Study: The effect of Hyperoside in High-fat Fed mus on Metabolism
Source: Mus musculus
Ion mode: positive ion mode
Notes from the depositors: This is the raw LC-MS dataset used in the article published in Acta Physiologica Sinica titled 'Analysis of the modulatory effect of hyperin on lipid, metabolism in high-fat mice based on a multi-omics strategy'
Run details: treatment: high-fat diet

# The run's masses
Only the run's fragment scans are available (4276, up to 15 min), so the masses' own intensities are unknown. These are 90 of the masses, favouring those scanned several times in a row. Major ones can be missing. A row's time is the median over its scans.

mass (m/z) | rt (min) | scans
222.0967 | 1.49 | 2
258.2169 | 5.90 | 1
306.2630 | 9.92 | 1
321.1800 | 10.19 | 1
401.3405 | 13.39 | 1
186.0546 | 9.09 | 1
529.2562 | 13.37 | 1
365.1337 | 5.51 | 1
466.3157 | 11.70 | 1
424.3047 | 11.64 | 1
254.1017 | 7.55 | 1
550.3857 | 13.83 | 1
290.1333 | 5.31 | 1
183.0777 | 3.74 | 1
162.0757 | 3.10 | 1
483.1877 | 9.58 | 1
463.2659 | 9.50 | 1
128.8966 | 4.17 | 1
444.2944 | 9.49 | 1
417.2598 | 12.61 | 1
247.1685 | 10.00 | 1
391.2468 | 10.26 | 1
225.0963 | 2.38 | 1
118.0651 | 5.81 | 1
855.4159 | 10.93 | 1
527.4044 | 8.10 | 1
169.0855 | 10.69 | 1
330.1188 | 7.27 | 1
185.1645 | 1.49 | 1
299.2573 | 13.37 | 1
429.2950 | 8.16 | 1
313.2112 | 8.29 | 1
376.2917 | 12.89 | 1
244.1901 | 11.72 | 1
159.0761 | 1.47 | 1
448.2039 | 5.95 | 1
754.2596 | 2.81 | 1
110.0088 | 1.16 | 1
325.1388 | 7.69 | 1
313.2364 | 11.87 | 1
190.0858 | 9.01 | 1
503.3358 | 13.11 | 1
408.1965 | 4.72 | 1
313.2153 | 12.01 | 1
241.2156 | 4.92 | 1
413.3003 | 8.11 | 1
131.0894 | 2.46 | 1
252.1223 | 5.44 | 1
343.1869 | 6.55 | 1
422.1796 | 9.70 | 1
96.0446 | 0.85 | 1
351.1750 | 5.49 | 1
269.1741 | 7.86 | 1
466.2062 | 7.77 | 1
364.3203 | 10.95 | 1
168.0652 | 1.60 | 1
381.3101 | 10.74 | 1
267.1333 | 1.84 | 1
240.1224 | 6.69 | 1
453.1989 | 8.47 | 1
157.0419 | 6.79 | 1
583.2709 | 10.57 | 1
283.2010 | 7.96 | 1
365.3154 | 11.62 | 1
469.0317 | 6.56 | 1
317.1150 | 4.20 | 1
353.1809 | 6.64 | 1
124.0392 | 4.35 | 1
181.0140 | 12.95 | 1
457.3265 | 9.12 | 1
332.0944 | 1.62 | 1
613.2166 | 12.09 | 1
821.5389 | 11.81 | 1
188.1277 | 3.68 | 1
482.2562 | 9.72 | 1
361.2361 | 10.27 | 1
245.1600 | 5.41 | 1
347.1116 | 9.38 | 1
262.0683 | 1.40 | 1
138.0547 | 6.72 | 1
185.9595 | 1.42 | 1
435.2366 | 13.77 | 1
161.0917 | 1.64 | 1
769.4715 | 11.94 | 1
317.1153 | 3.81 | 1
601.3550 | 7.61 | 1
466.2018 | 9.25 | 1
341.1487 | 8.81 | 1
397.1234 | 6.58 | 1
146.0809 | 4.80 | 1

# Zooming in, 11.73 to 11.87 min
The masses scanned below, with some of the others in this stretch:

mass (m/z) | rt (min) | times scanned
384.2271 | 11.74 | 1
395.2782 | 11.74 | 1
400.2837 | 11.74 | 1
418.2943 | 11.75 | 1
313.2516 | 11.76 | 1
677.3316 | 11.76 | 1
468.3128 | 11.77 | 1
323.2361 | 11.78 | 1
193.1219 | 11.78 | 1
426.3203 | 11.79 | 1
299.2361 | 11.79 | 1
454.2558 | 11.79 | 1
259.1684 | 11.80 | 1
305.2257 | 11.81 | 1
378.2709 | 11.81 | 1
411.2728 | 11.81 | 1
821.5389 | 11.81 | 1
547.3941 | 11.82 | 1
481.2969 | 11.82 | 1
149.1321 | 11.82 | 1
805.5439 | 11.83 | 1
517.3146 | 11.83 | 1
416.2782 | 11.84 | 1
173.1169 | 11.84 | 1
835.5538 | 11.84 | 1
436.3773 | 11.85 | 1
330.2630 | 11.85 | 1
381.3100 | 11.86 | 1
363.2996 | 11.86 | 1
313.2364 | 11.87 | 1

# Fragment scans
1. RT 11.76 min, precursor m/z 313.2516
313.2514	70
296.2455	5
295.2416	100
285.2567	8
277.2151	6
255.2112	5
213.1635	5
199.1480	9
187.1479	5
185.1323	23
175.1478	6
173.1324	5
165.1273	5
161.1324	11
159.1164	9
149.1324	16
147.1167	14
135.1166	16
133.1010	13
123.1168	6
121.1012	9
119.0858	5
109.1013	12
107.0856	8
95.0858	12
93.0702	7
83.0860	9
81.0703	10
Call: Ion formula C22H33O+; adduct and structure open. Class: Steroids and steroid derivatives.
Peak assignments: 81.0703 = C6H9+; 83.0860 = C6H11+; 93.0702 = C7H9+; 95.0858 = C7H11+; 107.0856 = C8H11+; 109.1013 = C8H13+; 119.0858 = C9H11+; 121.1012 = C9H13+; 123.1168 = C9H15+; 133.1010 = C10H13+; 135.1166 = C10H15+; 147.1167 = C11H15+; 149.1324 = C11H17+; 159.1164 = C12H15+; 161.1324 = C12H17+; 165.1273 = C11H17O+; 173.1324 = C13H17+; 175.1478 = C13H19+; 185.1323 = C14H17+; 187.1479 = C14H19+; 199.1480 = C15H19+; 213.1635 = C16H21+; 255.2112 = C19H27+ (C3H6O lost); 285.2567 = C21H33+ (CO lost); 295.2416 = C22H31+ (H2O lost); 313.2514 = C22H33O+ precursor

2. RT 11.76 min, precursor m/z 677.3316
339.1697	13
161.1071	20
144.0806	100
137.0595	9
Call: Tentative composition C40H45N4O6+.
Peak assignments: 137.0595 = C8H9O2+; 144.0806 = C10H10N+; 161.1071 = C10H13N2+; 339.1697 = C20H23N2O3+

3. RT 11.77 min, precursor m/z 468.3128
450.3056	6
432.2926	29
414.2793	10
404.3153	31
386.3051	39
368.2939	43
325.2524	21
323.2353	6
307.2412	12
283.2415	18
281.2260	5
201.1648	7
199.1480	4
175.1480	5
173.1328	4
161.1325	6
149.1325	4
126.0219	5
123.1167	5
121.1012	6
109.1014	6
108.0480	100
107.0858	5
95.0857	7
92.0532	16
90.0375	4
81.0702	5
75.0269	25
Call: Tentative composition C26H46NO4S+.
Peak assignments: 75.0269 = C3H7S+; 81.0702 = C6H9+; 92.0532 = C3H10NS+; 95.0857 = C7H11+; 107.0858 = C8H11+; 108.0480 = C3H10NOS+; 109.1014 = C8H13+; 121.1012 = C9H13+; 123.1167 = C9H15+; 126.0219 = C2H8NO3S+; 161.1325 = C12H17+; 173.1328 = C13H17+; 175.1480 = C13H19+; 199.1480 = C15H19+; 283.2415 = C21H31+; 307.2412 = C23H31+; 325.2524 = C23H33O+; 368.2939 = C25H38NO+; 386.3051 = C25H40NO2+; 404.3153 = C25H42NO3+ (CH4OS lost); 432.2926 = C26H42NO2S+ (2 H2O lost)

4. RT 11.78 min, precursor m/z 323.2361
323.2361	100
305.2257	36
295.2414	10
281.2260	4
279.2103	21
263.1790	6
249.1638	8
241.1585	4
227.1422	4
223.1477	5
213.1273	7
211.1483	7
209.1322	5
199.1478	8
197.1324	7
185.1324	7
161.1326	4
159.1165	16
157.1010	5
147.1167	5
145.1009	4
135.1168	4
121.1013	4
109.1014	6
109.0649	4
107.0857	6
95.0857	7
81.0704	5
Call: Tentative composition C23H31O+.
Peak assignments: 81.0704 = C6H9+; 95.0857 = C7H11+; 107.0857 = C8H11+; 109.0649 = C7H9O+; 109.1014 = C8H13+; 121.1013 = C9H13+; 135.1168 = C10H15+; 145.1009 = C11H13+; 147.1167 = C11H15+; 157.1010 = C12H13+; 159.1165 = C12H15+; 161.1326 = C12H17+; 185.1324 = C14H17+; 197.1324 = C15H17+; 199.1478 = C15H19+; 209.1322 = C16H17+; 211.1483 = C16H19+; 213.1273 = C15H17O+; 223.1477 = C17H19+; 227.1422 = C16H19O+ (C7H12 lost); 241.1585 = C17H21O+ (C6H10 lost); 249.1638 = C19H21+ (C4H10O lost); 263.1790 = C20H23+ (C3H8O lost); 279.2103 = C21H27+ (C2H4O lost); 281.2260 = C21H29+ (C2H2O lost); 295.2414 = C22H31+ (CO lost); 305.2257 = C23H29+ (H2O lost); 323.2361 = C23H31O+ precursor

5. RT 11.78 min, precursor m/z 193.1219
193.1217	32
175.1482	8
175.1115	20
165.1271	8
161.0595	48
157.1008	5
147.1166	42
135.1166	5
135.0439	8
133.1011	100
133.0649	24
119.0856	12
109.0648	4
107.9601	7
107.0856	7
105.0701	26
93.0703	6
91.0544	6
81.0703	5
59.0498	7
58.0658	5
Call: Ion formula C12H17O2+; adduct and structure open.
Peak assignments: 59.0498 = C3H7O+; 81.0703 = C6H9+; 91.0544 = C7H7+; 93.0703 = C7H9+; 105.0701 = C8H9+ (C4H8O2 lost); 107.0856 = C8H11+ (C4H6O2 lost); 109.0648 = C7H9O+ (C5H8O lost); 119.0856 = C9H11+ (C3H6O2 lost); 133.0649 = C9H9O+ (C3H8O lost); 133.1011 = C10H13+ (C2H4O2 lost); 135.0439 = C8H7O2+ (C4H10 lost); 135.1166 = C10H15+ (C2H2O2 lost); 147.1166 = C11H15+ (CH2O2 lost); 157.1008 = C12H13+ (2 H2O lost); 165.1271 = C11H17O+ (CO lost); 175.1115 = C12H15O+ (H2O lost); 193.1217 = C12H17O2+ precursor

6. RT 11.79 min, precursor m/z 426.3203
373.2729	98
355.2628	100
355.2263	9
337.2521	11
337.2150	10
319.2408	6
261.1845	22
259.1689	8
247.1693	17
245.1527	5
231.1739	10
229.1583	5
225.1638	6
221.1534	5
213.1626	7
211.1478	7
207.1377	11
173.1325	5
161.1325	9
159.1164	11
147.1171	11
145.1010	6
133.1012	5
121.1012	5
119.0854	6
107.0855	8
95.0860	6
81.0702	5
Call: Level 3: C24H40O5 | [M+NH4]+ | cholic acid or isomer | CC(CCC(=O)O)C1CCC2C3C(O)CC4CC(O)CCC4(C)C3CC(O)C12C. (Steroids and steroid derivatives).
Peak assignments: 81.0702 = C6H9+; 95.0860 = C7H11+; 107.0855 = C8H11+; 119.0854 = C9H11+; 121.1012 = C9H13+; 133.1012 = C10H13+; 145.1010 = C11H13+; 147.1171 = C11H15+; 159.1164 = C12H15+; 161.1325 = C12H17+; 173.1325 = C13H17+; 207.1377 = C13H19O2+; 211.1478 = C16H19+; 225.1638 = C17H21+; 337.2521 = C24H33O+; 355.2628 = C24H35O2+; 373.2729 = C24H37O3+ (2 H2O + NH3 lost)

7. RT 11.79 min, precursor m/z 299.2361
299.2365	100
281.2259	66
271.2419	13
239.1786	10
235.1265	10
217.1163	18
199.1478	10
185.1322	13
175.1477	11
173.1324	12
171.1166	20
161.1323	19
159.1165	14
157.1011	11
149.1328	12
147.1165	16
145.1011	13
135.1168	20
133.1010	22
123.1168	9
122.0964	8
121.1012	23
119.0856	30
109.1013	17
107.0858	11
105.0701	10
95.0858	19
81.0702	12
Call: Ion formula C21H31O+; adduct and structure open.
Peak assignments: 81.0702 = C6H9+; 95.0858 = C7H11+; 105.0701 = C8H9+; 107.0858 = C8H11+; 109.1013 = C8H13+; 119.0856 = C9H11+; 121.1012 = C9H13+; 123.1168 = C9H15+; 133.1010 = C10H13+; 135.1168 = C10H15+; 145.1011 = C11H13+; 147.1165 = C11H15+; 149.1328 = C11H17+; 157.1011 = C12H13+; 159.1165 = C12H15+; 161.1323 = C12H17+; 171.1166 = C13H15+; 173.1324 = C13H17+; 175.1477 = C13H19+; 185.1322 = C14H17+; 199.1478 = C15H19+; 239.1786 = C18H23+ (C3H8O lost); 271.2419 = C20H31+ (CO lost); 281.2259 = C21H29+ (H2O lost); 299.2365 = C21H31O+ precursor

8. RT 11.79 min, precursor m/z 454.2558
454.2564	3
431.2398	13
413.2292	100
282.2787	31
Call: [M]+ of C20H41NO8P; best candidate, uncertain: CCCCCC(=O)OCC(COP(=O)(O)OCC[N+](C)(C)C)OC(=O)CCCCC.
Peak assignments: 282.2787 = C18H36NO+; 413.2292 = C18H38O8P+ (C2H3N lost); 454.2564 = C20H41NO8P+ precursor

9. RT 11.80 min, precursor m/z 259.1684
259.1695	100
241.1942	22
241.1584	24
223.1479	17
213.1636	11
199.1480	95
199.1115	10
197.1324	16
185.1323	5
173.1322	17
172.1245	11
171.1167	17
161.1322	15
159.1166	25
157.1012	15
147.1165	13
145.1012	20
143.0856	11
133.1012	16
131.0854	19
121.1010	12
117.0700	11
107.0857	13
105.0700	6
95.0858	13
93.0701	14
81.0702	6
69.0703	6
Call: Level 4: C17H23O2+.
Peak assignments: 69.0703 = C5H9+; 81.0702 = C6H9+; 93.0701 = C7H9+; 95.0858 = C7H11+; 105.0700 = C8H9+; 107.0857 = C8H11+; 117.0700 = C9H9+; 121.1010 = C9H13+; 131.0854 = C10H11+; 133.1012 = C10H13+; 143.0856 = C11H11+; 145.1012 = C11H13+; 147.1165 = C11H15+; 157.1012 = C12H13+; 159.1166 = C12H15+; 161.1322 = C12H17+ (C5H6O2 lost); 171.1167 = C13H15+ (C4H8O2 lost); 172.1245 = C13H16+•; 173.1322 = C13H17+ (C4H6O2 lost); 185.1323 = C14H17+ (C3H6O2 lost); 197.1324 = C15H17+ (C2H6O2 lost); 199.1115 = C14H15O+ (C3H8O lost); 199.1480 = C15H19+ (C2H4O2 lost); 213.1636 = C16H21+ (CH2O2 lost); 223.1479 = C17H19+ (2 H2O lost); 241.1584 = C17H21O+ (H2O lost); 259.1695 = C17H23O2+ precursor

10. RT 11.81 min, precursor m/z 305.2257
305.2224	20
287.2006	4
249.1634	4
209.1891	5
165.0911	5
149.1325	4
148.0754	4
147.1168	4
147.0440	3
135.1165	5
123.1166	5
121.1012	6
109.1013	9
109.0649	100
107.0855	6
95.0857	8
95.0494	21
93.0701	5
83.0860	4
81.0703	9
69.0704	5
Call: Tentative composition C23H29+. This ion alone may not settle the call. Some main peaks are unassigned, so the spectrum may be mixed.

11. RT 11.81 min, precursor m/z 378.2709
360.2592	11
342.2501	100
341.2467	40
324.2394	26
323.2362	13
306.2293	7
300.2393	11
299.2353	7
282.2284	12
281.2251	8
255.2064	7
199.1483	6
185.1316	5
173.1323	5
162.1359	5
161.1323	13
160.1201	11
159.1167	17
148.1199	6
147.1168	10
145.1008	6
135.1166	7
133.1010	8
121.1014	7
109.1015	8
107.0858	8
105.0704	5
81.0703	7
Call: Mass differences fit 2 H2O to 342.2501, 3 H2O to 324.2394. By mass alone: 173.1323 C13H17+, 161.1323 C12H17+, 159.1167 C12H15+, 147.1168 C11H15+, 145.1008 C11H13+, 135.1166 C10H15+, 133.1010 C10H13+, 121.1014 C9H13+, 109.1015 C8H13+, 107.0858 C8H11+, 81.0703 C6H9+.

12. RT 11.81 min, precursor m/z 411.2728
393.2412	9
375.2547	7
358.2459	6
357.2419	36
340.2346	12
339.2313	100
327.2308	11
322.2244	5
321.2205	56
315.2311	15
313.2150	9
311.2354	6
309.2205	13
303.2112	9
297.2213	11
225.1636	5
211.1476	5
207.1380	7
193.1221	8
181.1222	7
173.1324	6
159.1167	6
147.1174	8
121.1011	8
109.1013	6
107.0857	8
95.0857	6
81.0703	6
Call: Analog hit: 3alpha,6beta,7beta,12alpha-Tetrahydroxy-5beta-cholan-24-oic Acid | CC(CCC(=O)O)C1CCC2C3C(O)C(O)C4CC(O)CCC4(C)C3CC(O)C12C | [M+H]+ | delta -14.0157 | -CH2. Likely C23H38O6, observed as [M+H]+. Treat the relationship as a lead only.
Peak assignments: 107.0857 = C8H11+; 121.1011 = C9H13+; 147.1174 = C11H15+; 159.1167 = C12H15+; 173.1324 = C13H17+; 181.1222 = C11H17O2+; 193.1221 = C12H17O2+; 207.1380 = C13H19O2+; 211.1476 = C16H19+; 225.1636 = C17H21+; 309.2205 = C22H29O+; 321.2205 = C23H29O+; 339.2313 = C23H31O2+; 357.2419 = C23H33O3+ (3 H2O lost)

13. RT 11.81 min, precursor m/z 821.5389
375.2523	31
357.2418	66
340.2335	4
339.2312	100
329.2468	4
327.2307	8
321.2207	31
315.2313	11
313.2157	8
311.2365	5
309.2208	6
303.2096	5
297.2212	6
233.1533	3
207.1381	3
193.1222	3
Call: Appears at about the same time as scan 12, and together they fit one molecule, C23H38O6, as [M+H]+ there and [2M+H]+ here. So this ion is probably C46H77O12+.
Peak assignments: 297.2212 = C21H29O+; 309.2208 = C22H29O+; 311.2365 = C22H31O+; 313.2157 = C21H29O2+; 315.2313 = C21H31O2+; 321.2207 = C23H29O+; 329.2468 = C22H33O2+; 339.2312 = C23H31O2+; 357.2418 = C23H33O3+; 375.2523 = C23H35O4+

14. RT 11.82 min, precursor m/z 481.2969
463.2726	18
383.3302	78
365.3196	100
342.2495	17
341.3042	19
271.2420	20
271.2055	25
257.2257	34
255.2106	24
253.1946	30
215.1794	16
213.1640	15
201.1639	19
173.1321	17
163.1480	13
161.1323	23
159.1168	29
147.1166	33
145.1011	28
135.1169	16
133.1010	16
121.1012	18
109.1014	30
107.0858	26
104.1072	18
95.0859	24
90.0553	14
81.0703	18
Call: Likely formula C27H48O7S ([M+H-2H2O]+, ion C27H45O5S+). Class: Steroids and steroid derivatives.
Candidates for C27H48O7S [M+H-2H2O]+, with the chance of each: CC(CCCC(C)C1CCC2C3C(O)CC4CC(O)CCC4(C)C3CC(O)C12C)COS(=O)(=O)O (in silico) 0.10; none of these 0.90
Peak assignments: 81.0703 = C6H9+; 95.0859 = C7H11+; 107.0858 = C8H11+; 109.1014 = C8H13+; 121.1012 = C9H13+; 133.1010 = C10H13+; 135.1169 = C10H15+; 145.1011 = C11H13+; 147.1166 = C11H15+; 159.1168 = C12H15+; 161.1323 = C12H17+; 163.1480 = C12H19+; 173.1321 = C13H17+; 201.1639 = C15H21+; 213.1640 = C16H21+; 215.1794 = C16H23+; 253.1946 = C19H25+; 255.2106 = C19H27+; 257.2257 = C19H29+; 271.2055 = C19H27O+; 271.2420 = C20H31+; 341.3042 = C21H41O3+; 383.3302 = C27H43O+ (H2O4S lost)

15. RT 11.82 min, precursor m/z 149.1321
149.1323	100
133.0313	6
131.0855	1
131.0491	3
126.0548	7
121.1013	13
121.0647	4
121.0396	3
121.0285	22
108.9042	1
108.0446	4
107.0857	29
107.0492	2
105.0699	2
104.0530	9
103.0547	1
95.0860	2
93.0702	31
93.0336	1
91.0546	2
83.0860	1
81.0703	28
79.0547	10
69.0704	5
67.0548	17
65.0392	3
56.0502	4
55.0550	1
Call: Ion formula C11H17+; adduct and structure open.
Peak assignments: 65.0392 = C5H5+ (C6H12 lost); 67.0548 = C5H7+ (C6H10 lost); 69.0704 = C5H9+ (C6H8 lost); 79.0547 = C6H7+ (C5H10 lost); 81.0703 = C6H9+ (C5H8 lost); 83.0860 = C6H11+ (C5H6 lost); 91.0546 = C7H7+ (C4H10 lost); 93.0702 = C7H9+ (C4H8 lost); 95.0860 = C7H11+ (C4H6 lost); 105.0699 = C8H9+ (C3H8 lost); 107.0857 = C8H11+ (C3H6 lost); 121.1013 = C9H13+ (C2H4 lost); 149.1323 = C11H17+ precursor

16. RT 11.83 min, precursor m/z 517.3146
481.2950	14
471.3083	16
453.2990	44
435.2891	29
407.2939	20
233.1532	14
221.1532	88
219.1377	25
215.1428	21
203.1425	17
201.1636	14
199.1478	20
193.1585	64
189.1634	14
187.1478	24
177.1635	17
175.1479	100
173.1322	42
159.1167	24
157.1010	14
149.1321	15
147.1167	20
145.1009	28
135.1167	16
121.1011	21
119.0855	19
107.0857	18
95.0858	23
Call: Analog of ilexgeninA (CC1CCC2(C(=O)O)CCC3(C)C(=CCC4C5(C)CCC(O)C(C)(C(=O)O)C5CCC43C)C2C1(C)O); mass difference +13.9793, +O -H2. That gives C30H44O7 ([M+H]+). The link is tentative.
Peak assignments: 95.0858 = C7H11+; 107.0857 = C8H11+; 119.0855 = C9H11+; 121.1011 = C9H13+; 135.1167 = C10H15+; 145.1009 = C11H13+; 147.1167 = C11H15+; 149.1321 = C11H17+; 157.1010 = C12H13+; 159.1167 = C12H15+; 173.1322 = C13H17+; 175.1479 = C13H19+; 177.1635 = C13H21+; 187.1478 = C14H19+; 189.1634 = C14H21+; 193.1585 = C13H21O+; 199.1478 = C15H19+; 201.1636 = C15H21+; 203.1425 = C14H19O+; 215.1428 = C15H19O+; 219.1377 = C14H19O2+; 221.1532 = C14H21O2+; 233.1532 = C15H21O2+; 407.2939 = C28H39O2+; 435.2891 = C29H39O3+; 453.2990 = C29H41O4+ (CH2O2 + H2O lost); 481.2950 = C30H41O5+ (2 H2O lost)

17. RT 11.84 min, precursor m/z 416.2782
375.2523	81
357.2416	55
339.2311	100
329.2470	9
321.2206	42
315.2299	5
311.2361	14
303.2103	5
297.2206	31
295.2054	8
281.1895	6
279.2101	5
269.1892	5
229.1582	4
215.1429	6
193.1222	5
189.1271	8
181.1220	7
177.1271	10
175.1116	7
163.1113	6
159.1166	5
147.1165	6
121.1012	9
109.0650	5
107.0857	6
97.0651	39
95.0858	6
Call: Tentative composition C25H38NO4+.
Peak assignments: 95.0858 = C7H11+; 97.0651 = C6H9O+; 107.0857 = C8H11+; 109.0650 = C7H9O+; 121.1012 = C9H13+; 147.1165 = C11H15+; 159.1166 = C12H15+; 163.1113 = C11H15O+; 175.1116 = C12H15O+; 177.1271 = C12H17O+; 181.1220 = C11H17O2+; 189.1271 = C13H17O+; 193.1222 = C12H17O2+; 215.1429 = C15H19O+; 229.1582 = C16H21O+; 269.1892 = C19H25O+; 279.2101 = C21H27+; 281.1895 = C20H25O+; 295.2054 = C21H27O+; 297.2206 = C21H29O+; 303.2103 = C23H27+; 311.2361 = C22H31O+; 321.2206 = C23H29O+; 329.2470 = C22H33O2+ (C3H5NO2 lost); 339.2311 = C23H31O2+ (C2H7NO2 lost); 357.2416 = C23H33O3+ (C2H5NO lost); 375.2523 = C23H35O4+ (C2H3N lost)

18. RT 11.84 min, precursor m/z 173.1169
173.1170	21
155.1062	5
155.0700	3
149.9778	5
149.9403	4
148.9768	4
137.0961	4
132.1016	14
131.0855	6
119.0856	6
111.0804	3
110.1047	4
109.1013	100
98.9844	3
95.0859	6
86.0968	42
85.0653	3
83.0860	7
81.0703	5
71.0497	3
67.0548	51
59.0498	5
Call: Mass differences fit CH2O2 + H2O to 109.1013. By mass alone: 132.1016 C6H14NO2+, 109.1013 C8H13+, 95.0859 C7H11+, 83.0860 C6H11+, 81.0703 C6H9+.

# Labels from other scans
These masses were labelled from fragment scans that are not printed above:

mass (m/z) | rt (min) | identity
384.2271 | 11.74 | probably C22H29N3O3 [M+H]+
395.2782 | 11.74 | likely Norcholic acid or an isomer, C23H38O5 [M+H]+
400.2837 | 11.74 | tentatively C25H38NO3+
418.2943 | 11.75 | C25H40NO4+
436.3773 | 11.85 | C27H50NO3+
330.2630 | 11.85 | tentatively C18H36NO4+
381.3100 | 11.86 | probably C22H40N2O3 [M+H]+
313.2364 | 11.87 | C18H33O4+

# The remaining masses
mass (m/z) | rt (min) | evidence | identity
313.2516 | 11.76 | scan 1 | C22H33O+
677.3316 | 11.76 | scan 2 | tentatively C40H45N4O6+
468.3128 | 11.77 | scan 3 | tentatively C26H46NO4S+
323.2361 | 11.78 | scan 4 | tentatively C23H31O+
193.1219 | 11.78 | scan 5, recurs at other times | C12H17O2+ (perhaps background, or a peak's tail)
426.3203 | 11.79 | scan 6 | tentatively cholic acid or an isomer, C24H40O5 [M+NH4]+
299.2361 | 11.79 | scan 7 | C21H31O+
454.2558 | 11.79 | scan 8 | tentatively CCCCCC(=O)OCC(COP(=O)(O)OCC[N+](C)(C)C)OC(=O)CCCCC, C20H41NO8P [M]+
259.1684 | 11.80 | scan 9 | C17H23O2+
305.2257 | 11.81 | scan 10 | tentatively C23H29+ (the spectrum may be mixed)
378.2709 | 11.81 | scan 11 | unknown
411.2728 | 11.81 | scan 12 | probably C23H38O6 [M+H]+
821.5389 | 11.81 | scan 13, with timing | probably [2M+H]+ of the molecule that gives 411.2728 (C23H38O6)
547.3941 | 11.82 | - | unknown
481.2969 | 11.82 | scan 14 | probably C27H48O7S [M+H-2H2O]+
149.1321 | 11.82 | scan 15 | C11H17+
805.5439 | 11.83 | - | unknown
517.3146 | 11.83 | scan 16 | probably C30H44O7 [M+H]+
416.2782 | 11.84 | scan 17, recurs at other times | tentatively C25H38NO4+ (perhaps background, or a peak's tail)
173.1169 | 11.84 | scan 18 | unknown
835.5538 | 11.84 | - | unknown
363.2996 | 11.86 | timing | probably [M+H-H2O]+ of the molecule that gives 381.3100 (C22H40N2O3)

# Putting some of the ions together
- At 11.81 min, 2 masses probably come from one molecule, C23H38O6: 411.2728 [M+H]+ and 821.5389 [2M+H]+.
- At 11.86 min, 2 masses probably come from one molecule, C22H40N2O3: 381.3100 [M+H]+ and 363.2996 [M+H-H2O]+.